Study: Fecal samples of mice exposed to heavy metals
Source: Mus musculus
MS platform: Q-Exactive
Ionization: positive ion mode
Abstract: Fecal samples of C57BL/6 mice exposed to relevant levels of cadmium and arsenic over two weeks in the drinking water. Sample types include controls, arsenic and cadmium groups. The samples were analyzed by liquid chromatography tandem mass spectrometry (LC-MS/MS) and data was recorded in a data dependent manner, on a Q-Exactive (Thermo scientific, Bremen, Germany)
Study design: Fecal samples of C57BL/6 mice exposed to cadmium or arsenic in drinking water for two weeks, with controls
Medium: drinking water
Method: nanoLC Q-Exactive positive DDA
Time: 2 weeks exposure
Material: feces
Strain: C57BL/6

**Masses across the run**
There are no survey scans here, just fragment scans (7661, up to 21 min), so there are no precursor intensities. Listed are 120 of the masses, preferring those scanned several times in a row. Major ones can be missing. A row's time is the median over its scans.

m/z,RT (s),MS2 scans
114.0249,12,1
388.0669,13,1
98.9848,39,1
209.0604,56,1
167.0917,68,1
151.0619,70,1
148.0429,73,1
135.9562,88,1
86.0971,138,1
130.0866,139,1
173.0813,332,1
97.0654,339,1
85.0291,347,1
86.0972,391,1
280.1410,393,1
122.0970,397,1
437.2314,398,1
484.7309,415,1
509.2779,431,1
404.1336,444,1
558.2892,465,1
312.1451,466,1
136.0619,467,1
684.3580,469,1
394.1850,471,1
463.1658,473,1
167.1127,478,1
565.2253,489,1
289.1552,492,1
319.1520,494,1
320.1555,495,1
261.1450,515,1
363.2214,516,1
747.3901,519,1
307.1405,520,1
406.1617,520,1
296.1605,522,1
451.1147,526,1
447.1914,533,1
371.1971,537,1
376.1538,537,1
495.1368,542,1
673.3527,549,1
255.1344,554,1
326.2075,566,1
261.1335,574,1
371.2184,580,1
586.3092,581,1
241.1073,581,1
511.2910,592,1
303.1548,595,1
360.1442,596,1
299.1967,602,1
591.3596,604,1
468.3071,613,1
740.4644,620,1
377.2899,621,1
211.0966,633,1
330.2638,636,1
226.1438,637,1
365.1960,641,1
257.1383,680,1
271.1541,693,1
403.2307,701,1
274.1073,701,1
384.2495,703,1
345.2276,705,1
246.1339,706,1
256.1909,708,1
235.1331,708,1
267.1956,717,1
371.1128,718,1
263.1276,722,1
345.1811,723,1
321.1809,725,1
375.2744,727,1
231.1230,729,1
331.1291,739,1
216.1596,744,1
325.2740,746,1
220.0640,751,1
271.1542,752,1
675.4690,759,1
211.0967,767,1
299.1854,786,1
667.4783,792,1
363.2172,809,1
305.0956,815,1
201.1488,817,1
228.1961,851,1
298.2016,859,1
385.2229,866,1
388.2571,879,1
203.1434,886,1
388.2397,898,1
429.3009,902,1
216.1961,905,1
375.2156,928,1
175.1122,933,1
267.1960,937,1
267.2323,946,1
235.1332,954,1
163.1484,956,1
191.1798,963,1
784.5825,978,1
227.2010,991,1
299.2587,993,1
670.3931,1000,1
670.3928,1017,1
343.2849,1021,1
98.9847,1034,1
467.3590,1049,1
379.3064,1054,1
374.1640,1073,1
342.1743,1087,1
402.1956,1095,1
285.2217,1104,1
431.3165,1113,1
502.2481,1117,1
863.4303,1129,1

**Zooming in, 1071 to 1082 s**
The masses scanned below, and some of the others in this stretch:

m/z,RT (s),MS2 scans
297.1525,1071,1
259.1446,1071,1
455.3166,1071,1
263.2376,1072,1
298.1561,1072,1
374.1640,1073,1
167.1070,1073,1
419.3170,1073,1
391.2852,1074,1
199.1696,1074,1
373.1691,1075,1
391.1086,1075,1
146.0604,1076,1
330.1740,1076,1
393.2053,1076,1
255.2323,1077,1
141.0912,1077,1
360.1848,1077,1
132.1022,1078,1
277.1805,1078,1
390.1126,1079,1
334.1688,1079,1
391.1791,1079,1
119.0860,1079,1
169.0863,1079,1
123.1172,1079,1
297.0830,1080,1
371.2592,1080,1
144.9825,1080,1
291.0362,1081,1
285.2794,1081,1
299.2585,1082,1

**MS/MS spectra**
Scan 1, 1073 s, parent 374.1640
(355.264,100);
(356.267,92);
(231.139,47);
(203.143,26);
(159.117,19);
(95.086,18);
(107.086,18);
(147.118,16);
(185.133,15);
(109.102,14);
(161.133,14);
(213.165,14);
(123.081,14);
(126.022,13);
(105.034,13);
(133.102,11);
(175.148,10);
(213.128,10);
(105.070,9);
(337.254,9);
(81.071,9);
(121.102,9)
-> Best ion formula, uncertain: C17H28NO6S+. Another ion of the same compound would help confirm this. Confidence 0.66.
Fragment ions:
  m/z 231.139 C15H19O2+
  m/z 213.165 C16H21+
  m/z 213.128 C15H17O+
  m/z 203.143 C14H19O+ (loss of C3H9NO5S)
  m/z 185.133 C14H17+
  m/z 175.148 C13H19+ (loss of C4H9NO6S)
  m/z 161.133 C12H17+
  m/z 159.117 C12H15+
  m/z 147.118 C11H15+
  m/z 133.102 C10H13+
  m/z 126.022 C2H8NO3S+
  m/z 123.081 C8H11O+
  m/z 121.102 C9H13+
  m/z 109.102 C8H13+
  m/z 107.086 C8H11+
  m/z 105.070 C8H9+
  m/z 105.034 C7H5O+
  m/z 95.086 C7H11+
  m/z 81.071 C6H9+

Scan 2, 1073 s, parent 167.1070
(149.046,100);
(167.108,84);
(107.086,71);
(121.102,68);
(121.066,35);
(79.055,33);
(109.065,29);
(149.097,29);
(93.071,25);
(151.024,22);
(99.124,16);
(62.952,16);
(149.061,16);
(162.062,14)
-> C10H15O2+; most likely C10H14O2 as [M+H]+. No structure assigned. Confidence 0.81.
Fragment ions:
  m/z 167.108 C10H15O2+ precursor
  m/z 149.097 C10H13O+ (loss of H2O)
  m/z 121.102 C9H13+ (loss of CH2O2)
  m/z 121.066 C8H9O+ (loss of C2H6O)
  m/z 109.065 C7H9O+ (loss of C3H6O)
  m/z 107.086 C8H11+ (loss of C2H4O2)
  m/z 93.071 C7H9+ (loss of C3H6O2)
  m/z 79.055 C6H7+ (loss of C4H8O2)

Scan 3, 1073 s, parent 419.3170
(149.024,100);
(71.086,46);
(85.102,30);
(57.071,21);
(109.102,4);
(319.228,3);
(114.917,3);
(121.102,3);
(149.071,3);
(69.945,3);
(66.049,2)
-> Level 4: C26H42O4 | [M+H]+.
Fragment ions:
  m/z 149.024 C8H5O3+
  m/z 109.102 C8H13+
  m/z 85.102 C6H13+
  m/z 71.086 C5H11+
  m/z 57.071 C4H9+

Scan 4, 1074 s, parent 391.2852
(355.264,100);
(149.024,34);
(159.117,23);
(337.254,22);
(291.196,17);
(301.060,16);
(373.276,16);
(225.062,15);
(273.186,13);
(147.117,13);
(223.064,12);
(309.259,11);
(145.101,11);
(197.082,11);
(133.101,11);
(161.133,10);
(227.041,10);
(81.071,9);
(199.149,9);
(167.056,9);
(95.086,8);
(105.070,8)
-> Composition C24H39O4+; not identified further. Confidence 1.00. Likely class: Steroids and steroid derivatives.
Fragment ions:
  m/z 373.276 C24H37O3+ (loss of H2O)
  m/z 355.264 C24H35O2+ (loss of 2 H2O)
  m/z 337.254 C24H33O+ (loss of 3 H2O)
  m/z 309.259 C23H33+
  m/z 291.196 C18H27O3+ (loss of C6H12O)
  m/z 273.186 C18H25O2+ (loss of C6H14O2)
  m/z 199.149 C15H19+ (loss of C9H20O4)
  m/z 197.082 C10H13O4+ (loss of C14H26)
  m/z 161.133 C12H17+
  m/z 159.117 C12H15+
  m/z 149.024 C8H5O3+
  m/z 147.117 C11H15+
  m/z 145.101 C11H13+
  m/z 133.101 C10H13+
  m/z 105.070 C8H9+
  m/z 95.086 C7H11+
  m/z 81.071 C6H9+

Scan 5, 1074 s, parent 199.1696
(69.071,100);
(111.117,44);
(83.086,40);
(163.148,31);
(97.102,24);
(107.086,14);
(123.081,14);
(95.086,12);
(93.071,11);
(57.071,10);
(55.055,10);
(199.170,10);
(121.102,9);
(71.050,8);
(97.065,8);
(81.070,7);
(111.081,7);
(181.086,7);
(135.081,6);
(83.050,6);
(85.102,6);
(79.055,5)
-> Composition C12H23O2+; not identified further. Confidence 1.00.
Fragment ions:
  m/z 199.170 C12H23O2+ precursor
  m/z 163.148 C12H19+ (loss of 2 H2O)
  m/z 121.102 C9H13+
  m/z 111.117 C8H15+ (loss of C4H8O2)
  m/z 111.081 C7H11O+ (loss of C5H12O)
  m/z 107.086 C8H11+
  m/z 97.102 C7H13+ (loss of C5H10O2)
  m/z 97.065 C6H9O+ (loss of C6H14O)
  m/z 95.086 C7H11+ (loss of C5H12O2)
  m/z 93.071 C7H9+
  m/z 85.102 C6H13+ (loss of C6H10O2)
  m/z 83.086 C6H11+ (loss of C6H12O2)
  m/z 83.050 C5H7O+ (loss of C7H16O)
  m/z 81.070 C6H9+ (loss of C6H14O2)
  m/z 79.055 C6H7+
  m/z 71.050 C4H7O+ (loss of C8H16O)
  m/z 69.071 C5H9+ (loss of C7H14O2)
  m/z 57.071 C4H9+ (loss of C8H14O2)
  m/z 55.055 C4H7+ (loss of C8H16O2)

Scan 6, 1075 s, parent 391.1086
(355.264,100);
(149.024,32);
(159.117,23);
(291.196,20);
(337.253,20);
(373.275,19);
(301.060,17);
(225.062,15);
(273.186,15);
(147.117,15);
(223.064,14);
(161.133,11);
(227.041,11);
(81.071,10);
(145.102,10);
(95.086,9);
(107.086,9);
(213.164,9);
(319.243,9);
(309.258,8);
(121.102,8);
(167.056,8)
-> By mass alone: 161.133 C12H17+, 159.117 C12H15+, 147.117 C11H15+, 145.102 C11H13+, 121.102 C9H13+, 107.086 C8H11+, 95.086 C7H11+, 81.071 C6H9+. No confident formula. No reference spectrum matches.

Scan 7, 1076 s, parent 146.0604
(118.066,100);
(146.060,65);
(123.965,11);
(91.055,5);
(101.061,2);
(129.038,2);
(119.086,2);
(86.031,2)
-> Composition C9H8NO+; not identified further. Confidence 1.00.
Fragment ions:
  m/z 146.060 C9H8NO+ precursor
  m/z 118.066 C8H8N+ (loss of CO)
  m/z 91.055 C7H7+ (loss of C2HNO)

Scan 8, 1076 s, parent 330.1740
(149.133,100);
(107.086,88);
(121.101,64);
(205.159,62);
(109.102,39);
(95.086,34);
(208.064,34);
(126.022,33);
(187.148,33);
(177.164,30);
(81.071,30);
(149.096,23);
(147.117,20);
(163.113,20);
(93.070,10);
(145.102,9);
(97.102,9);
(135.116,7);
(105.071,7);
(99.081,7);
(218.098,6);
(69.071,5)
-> Composition C16H28NO4S+; not identified further. Confidence 1.00.
Fragment ions:
  m/z 208.064 C7H14NO4S+ (loss of C9H14)
  m/z 205.159 C14H21O+ (loss of C2H7NO3S)
  m/z 187.148 C14H19+
  m/z 177.164 C13H21+ (loss of C3H7NO4S)
  m/z 163.113 C11H15O+ (loss of C5H13NO3S)
  m/z 149.133 C11H17+ (loss of C5H11NO4S)
  m/z 149.096 C10H13O+ (loss of C6H15NO3S)
  m/z 147.117 C11H15+ (loss of C5H13NO4S)
  m/z 145.102 C11H13+
  m/z 126.022 C2H8NO3S+
  m/z 121.101 C9H13+
  m/z 109.102 C8H13+
  m/z 107.086 C8H11+
  m/z 105.071 C8H9+
  m/z 99.081 C6H11O+
  m/z 97.102 C7H13+
  m/z 95.086 C7H11+
  m/z 93.070 C7H9+
  m/z 81.071 C6H9+
  m/z 69.071 C5H9+

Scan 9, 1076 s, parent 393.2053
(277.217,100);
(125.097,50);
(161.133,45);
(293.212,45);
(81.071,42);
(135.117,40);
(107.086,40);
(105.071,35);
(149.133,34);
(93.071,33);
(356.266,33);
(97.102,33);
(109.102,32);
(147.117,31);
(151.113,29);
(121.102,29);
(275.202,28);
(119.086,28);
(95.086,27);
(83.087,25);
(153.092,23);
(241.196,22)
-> By mass alone: 161.133 C12H17+, 151.113 C10H15O+, 149.133 C11H17+, 147.117 C11H15+, 135.117 C10H15+, 121.102 C9H13+, 119.086 C9H11+, 109.102 C8H13+, 107.086 C8H11+, 105.071 C8H9+, 97.102 C7H13+, 95.086 C7H11+, 93.071 C7H9+, 83.087 C6H11+, 81.071 C6H9+. No confident formula. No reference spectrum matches.

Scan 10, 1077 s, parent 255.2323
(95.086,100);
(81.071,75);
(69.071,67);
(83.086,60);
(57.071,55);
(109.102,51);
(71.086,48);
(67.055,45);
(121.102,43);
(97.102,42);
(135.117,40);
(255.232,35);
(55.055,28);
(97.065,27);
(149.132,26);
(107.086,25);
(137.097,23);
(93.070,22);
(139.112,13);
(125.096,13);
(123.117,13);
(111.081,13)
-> Composition C16H31O2+; not identified further. Confidence 1.00.
Fragment ions:
  m/z 255.232 C16H31O2+ precursor
  m/z 139.112 C9H15O+ (loss of C7H16O)
  m/z 137.097 C9H13O+
  m/z 135.117 C10H15+
  m/z 125.096 C8H13O+ (loss of C8H18O)
  m/z 123.117 C9H15+ (loss of C7H16O2)
  m/z 121.102 C9H13+
  m/z 111.081 C7H11O+ (loss of C9H20O)
  m/z 109.102 C8H13+ (loss of C8H18O2)
  m/z 107.086 C8H11+
  m/z 97.102 C7H13+ (loss of C9H18O2)
  m/z 97.065 C6H9O+ (loss of C10H22O)
  m/z 95.086 C7H11+ (loss of C9H20O2)
  m/z 93.070 C7H9+
  m/z 83.086 C6H11+ (loss of C10H20O2)
  m/z 81.071 C6H9+ (loss of C10H22O2)
  m/z 71.086 C5H11+ (loss of C11H20O2)
  m/z 69.071 C5H9+ (loss of C11H22O2)
  m/z 67.055 C5H7+ (loss of C11H24O2)
  m/z 57.071 C4H9+ (loss of C12H22O2)
  m/z 55.055 C4H7+

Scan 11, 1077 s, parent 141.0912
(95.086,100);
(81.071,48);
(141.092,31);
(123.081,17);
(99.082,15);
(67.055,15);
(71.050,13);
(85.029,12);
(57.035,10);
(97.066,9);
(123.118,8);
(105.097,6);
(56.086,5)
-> C8H13O2+; most likely C8H12O2 as [M+H]+. No structure assigned. Confidence 0.78.
Fragment ions:
  m/z 141.092 C8H13O2+ precursor
  m/z 123.081 C8H11O+ (loss of H2O)
  m/z 99.082 C6H11O+ (loss of C2H2O)
  m/z 97.066 C6H9O+ (loss of C2H4O)
  m/z 95.086 C7H11+ (loss of CH2O2)
  m/z 85.029 C4H5O2+ (loss of C4H8)
  m/z 81.071 C6H9+ (loss of C2H4O2)
  m/z 71.050 C4H7O+ (loss of C4H6O)
  m/z 67.055 C5H7+ (loss of C3H6O2)
  m/z 57.035 C3H5O+ (loss of C5H8O)

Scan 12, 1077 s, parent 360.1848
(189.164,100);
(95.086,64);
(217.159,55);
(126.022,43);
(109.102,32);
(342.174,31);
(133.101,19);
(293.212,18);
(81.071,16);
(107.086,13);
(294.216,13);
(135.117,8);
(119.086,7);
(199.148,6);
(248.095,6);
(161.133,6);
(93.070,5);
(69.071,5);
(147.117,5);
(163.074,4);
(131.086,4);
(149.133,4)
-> C17H30NO5S+; most likely C17H29NO5S as [M+H]+. No structure assigned. Confidence 0.74.
Fragment ions:
  m/z 342.174 C17H28NO4S+ (loss of H2O)
  m/z 248.095 C10H18NO4S+ (loss of C7H12O)
  m/z 217.159 C15H21O+
  m/z 189.164 C14H21+ (loss of C3H9NO5S)
  m/z 161.133 C12H17+ (loss of C5H13NO5S)
  m/z 147.117 C11H15+
  m/z 135.117 C10H15+
  m/z 133.101 C10H13+
  m/z 126.022 C2H8NO3S+
  m/z 119.086 C9H11+
  m/z 109.102 C8H13+
  m/z 107.086 C8H11+
  m/z 95.086 C7H11+
  m/z 93.070 C7H9+
  m/z 81.071 C6H9+
  m/z 69.071 C5H9+

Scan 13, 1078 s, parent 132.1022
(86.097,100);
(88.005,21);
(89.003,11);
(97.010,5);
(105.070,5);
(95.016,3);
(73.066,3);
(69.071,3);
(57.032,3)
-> C6H14NO2+; most likely C6H13NO2 as [M+H]+. No structure assigned. Confidence 0.99. Likely class: Carboxylic acids and derivatives.
Fragment ions:
  m/z 86.097 C5H12N+ (loss of CH2O2)
Structure candidates for C6H13NO2 [M+H]+, most likely first:
  Leucine, CC(C)CC(N)C(=O)O, p=13%
  Isoleucine, CCC(C)C(N)C(=O)O, p=6%
  Norleucine, CCCCC(N)C(=O)O, p=4%
  not listed, p=77%

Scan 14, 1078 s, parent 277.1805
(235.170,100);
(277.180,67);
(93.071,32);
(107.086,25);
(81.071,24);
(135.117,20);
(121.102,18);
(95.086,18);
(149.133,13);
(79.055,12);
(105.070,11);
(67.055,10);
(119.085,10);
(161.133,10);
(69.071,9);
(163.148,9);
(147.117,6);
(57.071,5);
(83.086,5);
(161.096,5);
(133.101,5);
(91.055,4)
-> Composition C17H25O3+; not identified further. Confidence 0.99.
Fragment ions:
  m/z 277.180 C17H25O3+ precursor
  m/z 235.170 C15H23O2+ (loss of C2H2O)
  m/z 163.148 C12H19+ (loss of C5H6O3)
  m/z 161.133 C12H17+ (loss of C5H8O3)
  m/z 161.096 C11H13O+ (loss of C6H12O2)
  m/z 149.133 C11H17+ (loss of C6H8O3)
  m/z 147.117 C11H15+ (loss of C6H10O3)
  m/z 135.117 C10H15+ (loss of C7H10O3)
  m/z 133.101 C10H13+ (loss of C7H12O3)
  m/z 121.102 C9H13+ (loss of C8H12O3)
  m/z 119.085 C9H11+ (loss of C8H14O3)
  m/z 107.086 C8H11+ (loss of C9H14O3)
  m/z 105.070 C8H9+ (loss of C9H16O3)
  m/z 95.086 C7H11+ (loss of C10H14O3)
  m/z 93.071 C7H9+ (loss of C10H16O3)
  m/z 91.055 C7H7+ (loss of C10H18O3)
  m/z 83.086 C6H11+ (loss of C11H14O3)
  m/z 81.071 C6H9+ (loss of C11H16O3)
  m/z 79.055 C6H7+ (loss of C11H18O3)
  m/z 69.071 C5H9+
  m/z 67.055 C5H7+
  m/z 57.071 C4H9+

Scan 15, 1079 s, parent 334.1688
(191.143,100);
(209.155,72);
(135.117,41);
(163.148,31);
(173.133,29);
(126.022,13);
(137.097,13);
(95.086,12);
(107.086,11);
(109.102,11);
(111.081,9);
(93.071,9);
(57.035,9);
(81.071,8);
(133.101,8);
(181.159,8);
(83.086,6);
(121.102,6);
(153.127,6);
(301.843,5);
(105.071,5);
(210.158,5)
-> C15H28NO5S+; most likely C15H27NO5S as [M+H]+. No structure assigned. Confidence 0.74.
Fragment ions:
  m/z 209.155 C13H21O2+ (loss of C2H7NO3S)
  m/z 191.143 C13H19O+
  m/z 181.159 C12H21O+ (loss of C3H7NO4S)
  m/z 173.133 C13H17+
  m/z 163.148 C12H19+ (loss of C3H9NO5S)
  m/z 153.127 C10H17O+ (loss of C5H11NO4S)
  m/z 137.097 C9H13O+ (loss of C6H15NO4S)
  m/z 135.117 C10H15+ (loss of C5H13NO5S)
  m/z 133.101 C10H13+
  m/z 126.022 C2H8NO3S+
  m/z 121.102 C9H13+
  m/z 111.081 C7H11O+
  m/z 109.102 C8H13+
  m/z 107.086 C8H11+
  m/z 105.071 C8H9+
  m/z 95.086 C7H11+
  m/z 93.071 C7H9+
  m/z 83.086 C6H11+
  m/z 81.071 C6H9+
  m/z 57.035 C3H5O+

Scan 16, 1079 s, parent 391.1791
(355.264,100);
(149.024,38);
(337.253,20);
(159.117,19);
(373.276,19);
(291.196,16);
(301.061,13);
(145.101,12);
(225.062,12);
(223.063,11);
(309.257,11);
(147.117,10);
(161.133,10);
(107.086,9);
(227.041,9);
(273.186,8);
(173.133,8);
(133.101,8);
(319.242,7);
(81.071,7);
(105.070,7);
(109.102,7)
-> By mass alone: 173.133 C13H17+, 161.133 C12H17+, 159.117 C12H15+, 147.117 C11H15+, 145.101 C11H13+, 133.101 C10H13+, 109.102 C8H13+, 107.086 C8H11+, 105.070 C8H9+, 81.071 C6H9+. No confident formula. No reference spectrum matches.

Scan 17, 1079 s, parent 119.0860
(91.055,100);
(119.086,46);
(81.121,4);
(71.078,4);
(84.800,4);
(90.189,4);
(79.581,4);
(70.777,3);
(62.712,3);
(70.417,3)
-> Composition C9H11+; not identified further. A better scan would help confirm this. Confidence 0.95.
Fragment ions:
  m/z 119.086 C9H11+ precursor
  m/z 91.055 C7H7+ (loss of C2H4)

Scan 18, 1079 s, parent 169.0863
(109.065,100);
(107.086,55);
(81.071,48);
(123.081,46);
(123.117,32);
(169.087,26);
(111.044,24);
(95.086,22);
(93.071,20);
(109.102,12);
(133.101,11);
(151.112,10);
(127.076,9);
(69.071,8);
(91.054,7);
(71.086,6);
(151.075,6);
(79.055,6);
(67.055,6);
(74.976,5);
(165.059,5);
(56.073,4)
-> Composition C9H13O3+; not identified further. Confidence 0.99.
Fragment ions:
  m/z 169.087 C9H13O3+ precursor
  m/z 151.075 C9H11O2+ (loss of H2O)
  m/z 127.076 C7H11O2+ (loss of C2H2O)
  m/z 123.081 C8H11O+ (loss of CH2O2)
  m/z 111.044 C6H7O2+ (loss of C3H6O)
  m/z 109.065 C7H9O+ (loss of C2H4O2)
  m/z 107.086 C8H11+ (loss of CH2O3)
  m/z 95.086 C7H11+ (loss of C2H2O3)
  m/z 93.071 C7H9+ (loss of C2H4O3)
  m/z 91.054 C7H7+ (loss of C2H6O3)
  m/z 81.071 C6H9+ (loss of C3H4O3)
  m/z 79.055 C6H7+ (loss of C3H6O3)
  m/z 71.086 C5H11+ (loss of C4H2O3)
  m/z 69.071 C5H9+ (loss of C4H4O3)
  m/z 67.055 C5H7+ (loss of C4H6O3)

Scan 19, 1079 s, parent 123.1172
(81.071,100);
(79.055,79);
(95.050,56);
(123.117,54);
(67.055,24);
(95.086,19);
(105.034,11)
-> Composition C9H15+; not identified further. Confidence 1.00.
Fragment ions:
  m/z 123.117 C9H15+ precursor
  m/z 95.086 C7H11+ (loss of C2H4)
  m/z 81.071 C6H9+ (loss of C3H6)
  m/z 79.055 C6H7+ (loss of C3H8)
  m/z 67.055 C5H7+ (loss of C4H8)

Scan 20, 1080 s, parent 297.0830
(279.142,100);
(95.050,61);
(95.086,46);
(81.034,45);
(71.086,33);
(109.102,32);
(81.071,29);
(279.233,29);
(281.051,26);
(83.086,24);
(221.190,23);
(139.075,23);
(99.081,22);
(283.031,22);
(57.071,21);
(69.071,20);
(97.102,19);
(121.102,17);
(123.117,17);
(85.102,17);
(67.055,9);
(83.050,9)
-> By mass alone: 95.086 C7H11+, 95.050 C6H7O+, 85.102 C6H13+, 83.086 C6H11+, 83.050 C5H7O+, 81.071 C6H9+, 81.034 C5H5O+, 71.086 C5H11+, 69.071 C5H9+, 67.055 C5H7+, 57.071 C4H9+. No confident formula. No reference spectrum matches.

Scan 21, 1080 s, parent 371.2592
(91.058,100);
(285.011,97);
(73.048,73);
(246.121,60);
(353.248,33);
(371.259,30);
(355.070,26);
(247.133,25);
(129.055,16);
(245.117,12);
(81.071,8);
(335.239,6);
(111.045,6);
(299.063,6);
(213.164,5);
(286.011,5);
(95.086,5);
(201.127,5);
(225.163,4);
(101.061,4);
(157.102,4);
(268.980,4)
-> Composition C24H35O3+; not identified further. A better scan would help confirm this. Much of the strong signal is not assigned to this ion.

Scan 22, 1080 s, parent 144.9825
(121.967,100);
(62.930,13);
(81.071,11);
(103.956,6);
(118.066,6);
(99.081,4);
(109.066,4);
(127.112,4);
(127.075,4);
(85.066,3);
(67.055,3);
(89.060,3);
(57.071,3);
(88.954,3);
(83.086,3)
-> No confident formula. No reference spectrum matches.

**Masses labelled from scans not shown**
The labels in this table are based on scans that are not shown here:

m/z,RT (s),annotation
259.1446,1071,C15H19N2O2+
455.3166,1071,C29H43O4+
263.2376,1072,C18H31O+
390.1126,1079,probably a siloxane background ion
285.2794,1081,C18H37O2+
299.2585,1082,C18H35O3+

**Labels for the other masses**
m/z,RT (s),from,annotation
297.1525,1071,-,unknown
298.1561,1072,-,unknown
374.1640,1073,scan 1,tentatively C17H28NO6S+
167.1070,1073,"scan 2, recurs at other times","probably C10H14O2 [M+H]+ (perhaps background, or a peak's tail)"
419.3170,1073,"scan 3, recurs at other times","probably C26H42O4 [M+H]+ (perhaps background, or a peak's tail)"
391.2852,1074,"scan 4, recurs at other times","C24H39O4+ (perhaps background, or a peak's tail)"
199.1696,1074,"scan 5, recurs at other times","C12H23O2+ (perhaps background, or a peak's tail)"
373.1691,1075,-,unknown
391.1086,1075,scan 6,unknown
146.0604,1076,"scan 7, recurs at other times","C9H8NO+ (perhaps background, or a peak's tail)"
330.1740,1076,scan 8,C16H28NO4S+
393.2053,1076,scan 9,unknown
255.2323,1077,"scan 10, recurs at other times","C16H31O2+ (perhaps background, or a peak's tail)"
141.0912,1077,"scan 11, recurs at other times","probably C8H12O2 [M+H]+ (perhaps background, or a peak's tail)"
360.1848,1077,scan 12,probably C17H29NO5S [M+H]+
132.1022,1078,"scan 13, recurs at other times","probably C6H13NO2 [M+H]+ (perhaps background, or a peak's tail)"
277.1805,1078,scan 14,C17H25O3+
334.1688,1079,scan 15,probably C15H27NO5S [M+H]+
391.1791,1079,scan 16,unknown
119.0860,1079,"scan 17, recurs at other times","probably C9H11+ (perhaps background, or a peak's tail)"
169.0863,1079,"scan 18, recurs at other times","C9H13O3+ (perhaps background, or a peak's tail)"
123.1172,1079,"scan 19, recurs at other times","C9H15+ (perhaps background, or a peak's tail)"
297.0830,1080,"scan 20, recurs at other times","unknown (perhaps background, or a peak's tail)"
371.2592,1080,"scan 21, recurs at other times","probably C24H35O3+ (the spectrum may be mixed) (perhaps background, or a peak's tail)"
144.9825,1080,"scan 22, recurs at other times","unknown (perhaps background, or a peak's tail)"
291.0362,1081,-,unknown